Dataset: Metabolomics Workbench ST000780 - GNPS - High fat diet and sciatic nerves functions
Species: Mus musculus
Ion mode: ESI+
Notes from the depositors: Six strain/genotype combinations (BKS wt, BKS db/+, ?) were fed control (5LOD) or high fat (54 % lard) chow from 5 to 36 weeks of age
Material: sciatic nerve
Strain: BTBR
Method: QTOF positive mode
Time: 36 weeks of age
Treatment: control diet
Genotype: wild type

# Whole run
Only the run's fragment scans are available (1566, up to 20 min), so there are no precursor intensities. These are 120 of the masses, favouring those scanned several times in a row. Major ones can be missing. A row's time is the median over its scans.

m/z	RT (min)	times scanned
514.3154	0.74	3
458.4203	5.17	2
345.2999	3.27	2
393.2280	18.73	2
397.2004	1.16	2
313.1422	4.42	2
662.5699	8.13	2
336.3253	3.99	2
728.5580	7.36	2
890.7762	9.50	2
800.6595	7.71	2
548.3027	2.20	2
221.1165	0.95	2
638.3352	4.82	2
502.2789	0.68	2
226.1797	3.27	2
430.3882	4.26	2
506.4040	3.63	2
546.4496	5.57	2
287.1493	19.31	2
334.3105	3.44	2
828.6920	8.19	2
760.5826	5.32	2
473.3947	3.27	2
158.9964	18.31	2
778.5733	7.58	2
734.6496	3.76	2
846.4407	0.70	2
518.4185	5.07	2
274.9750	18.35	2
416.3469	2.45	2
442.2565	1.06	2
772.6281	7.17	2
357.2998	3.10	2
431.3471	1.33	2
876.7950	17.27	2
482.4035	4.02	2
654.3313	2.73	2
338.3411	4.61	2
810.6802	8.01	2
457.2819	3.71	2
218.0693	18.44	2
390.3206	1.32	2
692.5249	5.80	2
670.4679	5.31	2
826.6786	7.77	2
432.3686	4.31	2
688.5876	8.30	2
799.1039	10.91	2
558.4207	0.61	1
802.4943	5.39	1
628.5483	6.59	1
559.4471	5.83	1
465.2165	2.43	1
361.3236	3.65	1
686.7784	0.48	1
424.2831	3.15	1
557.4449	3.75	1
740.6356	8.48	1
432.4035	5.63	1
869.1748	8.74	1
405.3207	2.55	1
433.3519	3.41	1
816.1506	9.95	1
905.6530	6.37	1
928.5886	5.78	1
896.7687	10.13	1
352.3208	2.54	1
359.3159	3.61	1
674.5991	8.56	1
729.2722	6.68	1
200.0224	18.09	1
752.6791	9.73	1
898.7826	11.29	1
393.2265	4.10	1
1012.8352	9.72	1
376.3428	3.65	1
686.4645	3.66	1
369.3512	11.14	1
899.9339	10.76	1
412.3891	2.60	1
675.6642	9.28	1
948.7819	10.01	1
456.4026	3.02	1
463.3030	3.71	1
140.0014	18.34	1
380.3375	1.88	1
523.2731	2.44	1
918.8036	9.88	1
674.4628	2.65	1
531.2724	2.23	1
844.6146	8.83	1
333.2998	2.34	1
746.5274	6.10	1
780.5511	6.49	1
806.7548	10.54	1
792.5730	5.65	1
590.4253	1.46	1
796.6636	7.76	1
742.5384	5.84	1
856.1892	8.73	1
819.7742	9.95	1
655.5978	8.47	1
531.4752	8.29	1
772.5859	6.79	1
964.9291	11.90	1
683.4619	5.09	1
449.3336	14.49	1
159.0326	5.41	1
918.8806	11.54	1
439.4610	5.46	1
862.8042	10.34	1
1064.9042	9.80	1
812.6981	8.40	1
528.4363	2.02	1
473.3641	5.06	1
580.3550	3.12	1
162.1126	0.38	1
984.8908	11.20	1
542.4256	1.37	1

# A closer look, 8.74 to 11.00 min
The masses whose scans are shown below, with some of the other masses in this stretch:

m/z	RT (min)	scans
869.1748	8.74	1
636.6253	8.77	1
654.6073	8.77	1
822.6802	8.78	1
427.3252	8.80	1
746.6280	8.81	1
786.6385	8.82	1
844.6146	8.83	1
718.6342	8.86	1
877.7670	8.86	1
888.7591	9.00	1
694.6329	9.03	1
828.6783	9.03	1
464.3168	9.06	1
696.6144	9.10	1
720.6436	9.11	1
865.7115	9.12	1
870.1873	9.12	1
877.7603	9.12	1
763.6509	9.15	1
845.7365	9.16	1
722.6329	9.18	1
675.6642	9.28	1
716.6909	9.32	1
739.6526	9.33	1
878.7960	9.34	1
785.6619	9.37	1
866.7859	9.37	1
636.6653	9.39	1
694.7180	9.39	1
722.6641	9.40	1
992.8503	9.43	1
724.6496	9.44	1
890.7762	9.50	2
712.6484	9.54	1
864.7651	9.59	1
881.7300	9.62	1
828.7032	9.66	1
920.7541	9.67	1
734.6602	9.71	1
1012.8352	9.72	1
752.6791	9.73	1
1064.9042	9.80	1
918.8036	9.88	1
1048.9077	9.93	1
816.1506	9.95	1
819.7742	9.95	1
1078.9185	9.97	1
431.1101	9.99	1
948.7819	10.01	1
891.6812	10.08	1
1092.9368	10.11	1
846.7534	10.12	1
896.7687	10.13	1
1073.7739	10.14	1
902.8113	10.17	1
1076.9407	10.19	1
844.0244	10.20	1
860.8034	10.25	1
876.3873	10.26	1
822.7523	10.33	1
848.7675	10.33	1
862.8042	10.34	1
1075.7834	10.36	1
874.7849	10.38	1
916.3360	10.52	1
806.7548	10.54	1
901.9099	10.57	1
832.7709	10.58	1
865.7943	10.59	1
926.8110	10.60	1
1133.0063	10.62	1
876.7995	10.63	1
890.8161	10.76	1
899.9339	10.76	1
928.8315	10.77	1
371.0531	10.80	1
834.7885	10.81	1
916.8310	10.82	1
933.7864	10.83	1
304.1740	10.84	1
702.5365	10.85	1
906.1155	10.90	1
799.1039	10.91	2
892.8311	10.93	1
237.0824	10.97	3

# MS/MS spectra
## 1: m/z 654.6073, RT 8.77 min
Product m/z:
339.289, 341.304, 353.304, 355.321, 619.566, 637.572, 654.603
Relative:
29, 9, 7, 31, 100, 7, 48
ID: Likely formula C40H76O5 ([M+NH4]+, ion C40H80NO5+). Class: Glycerolipids.
Peak assignments: 339.289 C21H39O3+; 353.304 C22H41O3+; 355.321 C22H43O3+; 619.566 C40H75O4+ loss of H2O + NH3; 654.603 precursor

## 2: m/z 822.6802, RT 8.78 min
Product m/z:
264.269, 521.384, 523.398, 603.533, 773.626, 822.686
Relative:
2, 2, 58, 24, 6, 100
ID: Likely formula C49H88O8 ([M+NH4]+, ion C49H92NO8+). Class: Glycerolipids.
Peak assignments: 523.398 C31H55O6+; 603.533 C39H71O4+; 773.626 C48H85O7+; 822.686 precursor
Structure candidates for C49H88O8 [M+NH4]+, most likely first: CCCCCCCCC=CCCCCCCCC(=O)OCC(COC(=O)CCCCCCCC=CCCCCCCCC)OC(=O)CCCCCCCC(=O)OC (in silico) (0.07); CCCCCCCCC=CCCCCCCCC(=O)OCC(COC(=O)CCCCCCCC(=O)OC)OC(=O)CCCCCCCC=CCCCCCCCC (in silico) (0.06); not listed (0.87)

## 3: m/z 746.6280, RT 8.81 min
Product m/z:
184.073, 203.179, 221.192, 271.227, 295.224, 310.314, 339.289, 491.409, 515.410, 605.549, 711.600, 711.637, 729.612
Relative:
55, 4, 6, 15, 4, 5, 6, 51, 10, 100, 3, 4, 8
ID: [M+NH4]+ of TG 43:4, C46H80O6 (rule-based lipid annotation).
Peak assignments: 203.179 C15H23+; 221.192 C15H25O+; 271.227 C16H31O3+; 339.289 C21H39O3+; 491.409 C31H55O4+; 515.410 C33H55O4+; 605.549 C39H73O4+

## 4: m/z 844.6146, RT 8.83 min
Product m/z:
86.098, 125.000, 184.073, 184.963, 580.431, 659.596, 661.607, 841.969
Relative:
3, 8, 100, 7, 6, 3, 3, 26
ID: Likely formula C50H86NO7P ([M+H]+, ion C50H87NO7P+). Class: Glycerophospholipids.
Peak assignments: 125.000 C2H6O4P+; 184.073 C5H15NO4P+

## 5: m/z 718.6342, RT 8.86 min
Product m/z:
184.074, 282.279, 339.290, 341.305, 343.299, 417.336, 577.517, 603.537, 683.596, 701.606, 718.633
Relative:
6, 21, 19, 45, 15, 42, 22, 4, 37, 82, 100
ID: Ion formula C45H84NO5+; adduct and structure open. Class: Glycerolipids.
Peak assignments: 282.279 C18H36NO+; 339.290 C21H39O3+; 341.305 C21H41O3+; 343.299 C24H39O+; 417.336 C27H45O3+; 577.517 C37H69O4+; 603.537 C39H71O4+; 683.596 C45H79O4+ loss of H2O + NH3; 701.606 C45H81O5+ loss of NH3; 718.633 precursor

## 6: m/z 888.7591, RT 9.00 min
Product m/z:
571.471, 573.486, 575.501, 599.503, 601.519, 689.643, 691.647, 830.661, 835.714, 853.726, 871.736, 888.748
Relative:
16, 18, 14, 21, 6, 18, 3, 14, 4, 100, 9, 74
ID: Likely formula C55H98O7 ([M+NH4]+, ion C55H102NO7+). Class: Glycerolipids.
Peak assignments: 571.471 C37H63O4+; 573.486 C37H65O4+; 599.503 C39H67O4+; 601.519 C39H69O4+; 689.643 C45H85O4+; 835.714 C55H95O5+ loss of 2 H2O + NH3; 853.726 C55H97O6+ loss of H2O + NH3; 871.736 C55H99O7+ loss of NH3

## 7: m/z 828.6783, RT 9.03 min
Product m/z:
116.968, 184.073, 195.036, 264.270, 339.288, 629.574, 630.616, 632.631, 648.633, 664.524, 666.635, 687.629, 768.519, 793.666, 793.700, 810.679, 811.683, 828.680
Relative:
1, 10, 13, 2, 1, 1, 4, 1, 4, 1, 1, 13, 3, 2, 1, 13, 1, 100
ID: Level 3: PC O-40:2 | C48H94NO7P | [M+H]+.
Peak assignments: 184.073 C5H15NO4P+; 264.270 C18H34N+; 339.288 C21H39O3+; 648.633 C42H82NO3+; 687.629 C45H83O4+; 810.679 C48H93NO6P+ loss of H2O; 828.680 precursor

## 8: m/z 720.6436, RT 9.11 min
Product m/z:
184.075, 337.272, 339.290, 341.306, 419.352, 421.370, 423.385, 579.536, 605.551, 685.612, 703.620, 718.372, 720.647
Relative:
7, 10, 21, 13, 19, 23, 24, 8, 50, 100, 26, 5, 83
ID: Ion formula probably C45H86NO5+.
Peak assignments: 184.075 C12H10NO+; 339.290 C21H39O3+; 341.306 C21H41O3+; 419.352 C27H47O3+; 421.370 C27H49O3+; 423.385 C27H51O3+; 579.536 C37H71O4+; 605.551 C39H73O4+; 685.612 C45H81O4+ loss of H2O + NH3; 720.647 precursor

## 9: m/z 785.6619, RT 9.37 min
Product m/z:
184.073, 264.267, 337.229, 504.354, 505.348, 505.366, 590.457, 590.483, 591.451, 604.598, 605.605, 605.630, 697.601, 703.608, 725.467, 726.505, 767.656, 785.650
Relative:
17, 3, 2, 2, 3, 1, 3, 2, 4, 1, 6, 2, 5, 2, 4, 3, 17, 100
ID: Neutral losses: H2O to 767.656, C6H12O6 to 605.605. No confident formula. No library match.

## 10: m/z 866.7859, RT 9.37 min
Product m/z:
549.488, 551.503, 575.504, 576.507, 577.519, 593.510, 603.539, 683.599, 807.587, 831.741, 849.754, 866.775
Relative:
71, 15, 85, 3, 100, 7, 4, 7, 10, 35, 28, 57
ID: Likely formula C53H100O7 ([M+NH4]+, ion C53H104NO7+). Class: Glycerolipids.
Peak assignments: 549.488 C35H65O4+; 551.503 C35H67O4+; 577.519 C37H69O4+; 831.741 C53H99O6+ loss of H2O + NH3; 849.754 C53H101O7+ loss of NH3; 866.775 precursor

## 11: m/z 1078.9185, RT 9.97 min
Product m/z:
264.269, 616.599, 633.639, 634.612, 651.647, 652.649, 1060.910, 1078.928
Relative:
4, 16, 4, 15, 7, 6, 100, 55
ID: Likely formula C65H123NO10 ([M+H]+, ion C65H124NO10+). Class: Sphingolipids.
Peak assignments: 634.612 C41H80NO3+; 651.647 C46H83O+; 1060.910 C65H122NO9+ loss of H2O; 1078.928 precursor
Structure candidates for C65H123NO10 [M+H]+, most likely first: CCCCCCC=CCCCCCCCCCC(=O)OC1C(OCC(NC(=O)C(O)CCCCCCCCCCCCCCCCCCCCCC)C(O)C=CCCCCCCCCCCCC)OC(CO)C(O)C1O (0.23); CCCCCCCCC=CCCCCCCCC(=O)OC1C(OCC(NC(=O)C(O)CCCCCCCCCCCCCCCCCCCCC)C(O)C=CCCCCCCCCCCCCC)OC(CO)C(O)C1O (in silico) (0.03); not listed (0.74)

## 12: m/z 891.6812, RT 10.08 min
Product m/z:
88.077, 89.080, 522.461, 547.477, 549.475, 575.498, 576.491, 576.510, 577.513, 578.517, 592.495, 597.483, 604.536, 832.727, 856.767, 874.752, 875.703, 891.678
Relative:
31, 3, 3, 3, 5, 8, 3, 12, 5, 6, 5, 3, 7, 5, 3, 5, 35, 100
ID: Ion formula probably C55H96KO6+. Another ion of the same compound would help confirm this.

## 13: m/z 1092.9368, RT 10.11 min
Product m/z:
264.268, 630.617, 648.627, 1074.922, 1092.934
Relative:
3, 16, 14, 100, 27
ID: Ion formula C66H126NO10+; adduct and structure open.

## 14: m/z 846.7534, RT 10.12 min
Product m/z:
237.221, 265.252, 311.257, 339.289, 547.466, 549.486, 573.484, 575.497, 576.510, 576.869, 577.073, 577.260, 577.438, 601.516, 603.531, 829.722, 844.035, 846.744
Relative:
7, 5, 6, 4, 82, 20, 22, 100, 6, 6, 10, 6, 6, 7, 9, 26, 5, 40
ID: Ion formula C53H100NO6+; adduct and structure open. This scan alone may not settle the call. Some main peaks are unassigned, so the spectrum may be mixed.

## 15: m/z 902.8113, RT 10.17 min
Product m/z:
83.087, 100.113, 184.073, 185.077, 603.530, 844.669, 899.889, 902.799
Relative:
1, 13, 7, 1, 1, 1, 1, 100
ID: Small ions: 100.113 C6H14N+, 83.087 C6H11+. No confident formula. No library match.

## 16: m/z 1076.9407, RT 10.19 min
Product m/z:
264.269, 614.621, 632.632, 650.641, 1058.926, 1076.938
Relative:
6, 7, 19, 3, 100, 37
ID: Ion formula C66H126NO9+; adduct and structure open.

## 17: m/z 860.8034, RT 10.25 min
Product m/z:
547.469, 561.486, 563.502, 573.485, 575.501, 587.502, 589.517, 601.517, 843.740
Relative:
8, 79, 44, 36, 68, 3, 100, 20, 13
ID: Ion formula probably C55H106NO5+.
Peak assignments: 561.486 C36H65O4+; 563.502 C36H67O4+; 575.501 C37H67O4+

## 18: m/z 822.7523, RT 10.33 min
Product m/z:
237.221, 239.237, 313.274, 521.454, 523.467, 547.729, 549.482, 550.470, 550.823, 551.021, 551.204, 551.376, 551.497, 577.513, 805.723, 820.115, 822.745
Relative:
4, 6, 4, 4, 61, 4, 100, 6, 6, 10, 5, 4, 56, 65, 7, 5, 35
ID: Ion formula probably C51H100NO6+. This spectrum alone may not be enough to confirm it. Some main peaks are unassigned, so the spectrum may be mixed.

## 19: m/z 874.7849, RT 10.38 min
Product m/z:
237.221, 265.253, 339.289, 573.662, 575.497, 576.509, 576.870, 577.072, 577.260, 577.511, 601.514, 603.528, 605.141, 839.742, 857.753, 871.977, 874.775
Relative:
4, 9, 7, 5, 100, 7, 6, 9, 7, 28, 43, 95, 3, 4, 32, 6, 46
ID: Ion formula C55H104NO6+; adduct and structure open.

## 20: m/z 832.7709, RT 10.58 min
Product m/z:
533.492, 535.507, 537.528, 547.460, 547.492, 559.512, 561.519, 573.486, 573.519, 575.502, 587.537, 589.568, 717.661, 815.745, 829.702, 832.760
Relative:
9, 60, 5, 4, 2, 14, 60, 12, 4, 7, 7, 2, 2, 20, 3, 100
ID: Ion formula probably C53H102NO5+.

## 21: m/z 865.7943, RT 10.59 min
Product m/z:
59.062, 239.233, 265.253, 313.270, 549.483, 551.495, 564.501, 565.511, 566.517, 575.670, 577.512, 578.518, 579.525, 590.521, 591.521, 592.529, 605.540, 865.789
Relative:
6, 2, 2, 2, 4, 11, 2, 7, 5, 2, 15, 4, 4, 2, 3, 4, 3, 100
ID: No confident formula. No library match. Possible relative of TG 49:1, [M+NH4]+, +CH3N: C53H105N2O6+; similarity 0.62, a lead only.

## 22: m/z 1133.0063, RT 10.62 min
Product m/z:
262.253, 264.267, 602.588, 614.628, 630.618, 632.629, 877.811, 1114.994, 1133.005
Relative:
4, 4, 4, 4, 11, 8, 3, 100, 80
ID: Likely the lipid HexCer 64:3;O3 (C70H133NO9, [M+H]+).
Peak assignments: 630.618 C42H80NO2+; 1114.994 C70H132NO8+ loss of H2O; 1133.005 precursor

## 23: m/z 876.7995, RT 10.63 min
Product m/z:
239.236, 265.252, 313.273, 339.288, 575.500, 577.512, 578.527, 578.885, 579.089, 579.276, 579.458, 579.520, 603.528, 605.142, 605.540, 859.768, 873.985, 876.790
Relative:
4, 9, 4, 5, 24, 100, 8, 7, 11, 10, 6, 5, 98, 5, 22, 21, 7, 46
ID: Ion formula probably C55H106NO6+. This spectrum alone may not be enough to confirm it.

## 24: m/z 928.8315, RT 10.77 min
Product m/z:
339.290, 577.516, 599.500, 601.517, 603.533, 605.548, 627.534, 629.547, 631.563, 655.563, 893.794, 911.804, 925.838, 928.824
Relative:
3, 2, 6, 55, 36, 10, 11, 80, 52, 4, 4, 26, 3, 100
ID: triacylglycerol; TG 56:4; C59H106O6; [M+NH4]+.
Peak assignments: 601.517 C39H69O4+; 603.533 C39H71O4+; 605.548 C39H73O4+; 627.534 C41H71O4+; 893.794 C59H105O5+ loss of H2O + NH3; 911.804 C59H107O6+ loss of NH3; 928.824 precursor

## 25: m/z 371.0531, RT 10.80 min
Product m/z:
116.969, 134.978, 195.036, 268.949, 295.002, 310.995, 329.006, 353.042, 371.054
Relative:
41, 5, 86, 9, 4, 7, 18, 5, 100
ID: Likely metal adduct ion.

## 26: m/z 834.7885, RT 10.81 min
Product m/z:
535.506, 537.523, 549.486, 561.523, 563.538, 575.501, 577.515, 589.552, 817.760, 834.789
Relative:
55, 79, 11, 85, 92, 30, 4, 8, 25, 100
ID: Likely formula C53H100O5 ([M+NH4]+, ion C53H104NO5+). Class: Glycerolipids.
Peak assignments: 537.523 C35H69O3+; 549.486 C35H65O4+; 561.523 C37H69O3+; 563.538 C37H71O3+; 834.789 precursor

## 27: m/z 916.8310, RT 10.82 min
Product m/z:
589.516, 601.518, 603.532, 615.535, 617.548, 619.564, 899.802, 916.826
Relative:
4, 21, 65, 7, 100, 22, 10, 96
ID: Level 3: TG 55:3 | C58H106O6 | [M+NH4]+.
Peak assignments: 601.518 C39H69O4+; 603.532 C39H71O4+; 615.535 C40H71O4+; 619.564 C40H75O4+; 916.826 precursor

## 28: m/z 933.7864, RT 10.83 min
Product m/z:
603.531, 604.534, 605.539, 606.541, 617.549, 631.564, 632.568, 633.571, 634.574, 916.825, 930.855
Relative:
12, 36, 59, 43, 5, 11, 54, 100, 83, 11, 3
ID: Comes out with scan 24, and together they fit one molecule, C59H106O6, as [M+NH4]+ there and [M+Na]+ here. The ion is then C59H106NaO6+.

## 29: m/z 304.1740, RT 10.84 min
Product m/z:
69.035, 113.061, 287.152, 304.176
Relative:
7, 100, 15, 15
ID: Ion formula probably C14H26NO6+. This spectrum alone may not be enough to confirm it. Some main peaks are unassigned, so the spectrum may be mixed.

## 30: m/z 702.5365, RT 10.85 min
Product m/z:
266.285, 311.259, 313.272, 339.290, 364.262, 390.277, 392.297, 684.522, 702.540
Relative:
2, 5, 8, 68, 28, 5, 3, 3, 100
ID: Likely formula C39H76NO7P ([M+H]+, ion C39H77NO7P+). Class: Glycerophospholipids.
Peak assignments: 311.259 C19H35O3+; 339.290 C21H39O3+; 364.262 C18H39NO4P+; 390.277 C20H41NO4P+; 702.540 precursor

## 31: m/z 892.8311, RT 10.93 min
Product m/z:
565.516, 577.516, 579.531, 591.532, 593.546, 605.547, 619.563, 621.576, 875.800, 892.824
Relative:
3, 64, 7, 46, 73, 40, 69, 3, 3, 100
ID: Lipid: TG 53:1 (C56H106O6, [M+NH4]+).

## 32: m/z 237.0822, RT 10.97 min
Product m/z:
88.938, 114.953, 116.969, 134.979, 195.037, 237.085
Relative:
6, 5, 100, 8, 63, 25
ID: Likely inorganic or metal-containing ion.

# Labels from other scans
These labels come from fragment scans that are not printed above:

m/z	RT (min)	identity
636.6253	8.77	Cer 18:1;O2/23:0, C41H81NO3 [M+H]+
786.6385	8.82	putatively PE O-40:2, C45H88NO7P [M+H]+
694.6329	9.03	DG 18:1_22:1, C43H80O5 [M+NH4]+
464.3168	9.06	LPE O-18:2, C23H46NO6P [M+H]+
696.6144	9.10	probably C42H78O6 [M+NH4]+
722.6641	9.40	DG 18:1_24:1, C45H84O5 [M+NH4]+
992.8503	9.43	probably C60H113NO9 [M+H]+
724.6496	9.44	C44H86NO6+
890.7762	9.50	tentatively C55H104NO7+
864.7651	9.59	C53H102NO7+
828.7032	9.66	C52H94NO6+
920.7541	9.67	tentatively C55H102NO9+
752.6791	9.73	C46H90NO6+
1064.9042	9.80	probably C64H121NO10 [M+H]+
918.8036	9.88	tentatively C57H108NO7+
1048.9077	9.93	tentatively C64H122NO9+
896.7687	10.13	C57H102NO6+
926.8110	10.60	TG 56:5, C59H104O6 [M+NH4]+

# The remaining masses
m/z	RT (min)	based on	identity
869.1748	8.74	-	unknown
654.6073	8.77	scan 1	probably C40H76O5 [M+NH4]+
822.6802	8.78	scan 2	probably C49H88O8 [M+NH4]+
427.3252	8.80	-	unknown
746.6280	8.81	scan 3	TG 43:4, C46H80O6 [M+NH4]+
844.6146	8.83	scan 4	probably C50H86NO7P [M+H]+
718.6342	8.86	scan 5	C45H84NO5+
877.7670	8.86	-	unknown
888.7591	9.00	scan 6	probably C55H98O7 [M+NH4]+
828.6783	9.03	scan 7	PC O-40:2, C48H94NO7P [M+H]+
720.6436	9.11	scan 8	tentatively C45H86NO5+
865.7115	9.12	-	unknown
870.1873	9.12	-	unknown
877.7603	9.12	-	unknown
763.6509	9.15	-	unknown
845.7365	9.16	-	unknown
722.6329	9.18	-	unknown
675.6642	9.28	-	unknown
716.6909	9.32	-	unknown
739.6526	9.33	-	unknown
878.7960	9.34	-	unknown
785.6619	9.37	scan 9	unknown
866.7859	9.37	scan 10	probably C53H100O7 [M+NH4]+
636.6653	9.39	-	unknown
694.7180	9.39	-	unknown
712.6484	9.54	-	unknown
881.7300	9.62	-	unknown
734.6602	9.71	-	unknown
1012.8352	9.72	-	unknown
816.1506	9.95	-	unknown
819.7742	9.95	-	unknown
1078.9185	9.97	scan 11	probably C65H123NO10 [M+H]+
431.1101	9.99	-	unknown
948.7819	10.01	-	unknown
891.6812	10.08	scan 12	tentatively C55H96KO6+
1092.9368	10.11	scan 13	probably C66H126NO10+
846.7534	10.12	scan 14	probably C53H100NO6+ (the spectrum may be mixed)
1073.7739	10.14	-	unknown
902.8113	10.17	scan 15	unknown
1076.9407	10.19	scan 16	probably C66H126NO9+
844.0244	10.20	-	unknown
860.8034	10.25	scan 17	tentatively C55H106NO5+
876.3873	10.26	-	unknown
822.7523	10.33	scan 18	tentatively C51H100NO6+ (the spectrum may be mixed)
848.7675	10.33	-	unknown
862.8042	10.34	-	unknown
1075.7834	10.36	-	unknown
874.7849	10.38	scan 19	probably C55H104NO6+
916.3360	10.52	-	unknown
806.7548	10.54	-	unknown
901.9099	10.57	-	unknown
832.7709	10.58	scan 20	tentatively C53H102NO5+
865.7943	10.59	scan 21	unknown
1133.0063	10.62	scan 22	likely HexCer 64:3;O3, C70H133NO9 [M+H]+
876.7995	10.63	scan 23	tentatively C55H106NO6+
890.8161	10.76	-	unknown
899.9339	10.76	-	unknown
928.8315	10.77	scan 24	TG 56:4, C59H106O6 [M+NH4]+
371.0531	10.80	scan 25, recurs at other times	probably a metal adduct ion (perhaps background, or a peak's tail)
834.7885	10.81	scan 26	probably C53H100O5 [M+NH4]+
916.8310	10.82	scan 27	TG 55:3, C58H106O6 [M+NH4]+
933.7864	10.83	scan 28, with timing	probably [M+Na]+ of the molecule that gives 928.8315 (TG 56:4)
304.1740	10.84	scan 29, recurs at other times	tentatively C14H26NO6+ (the spectrum may be mixed) (perhaps background, or a peak's tail)
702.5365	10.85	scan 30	probably C39H76NO7P [M+H]+
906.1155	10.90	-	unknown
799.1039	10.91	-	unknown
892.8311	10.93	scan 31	TG 53:1, C56H106O6 [M+NH4]+
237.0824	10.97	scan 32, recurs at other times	probably an inorganic or metal-containing ion (perhaps background, or a peak's tail)

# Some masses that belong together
- At 10.77 min, 2 masses probably come from one molecule, TG 56:4 (C59H106O6): 928.8315 [M+NH4]+ and 933.7864 [M+Na]+.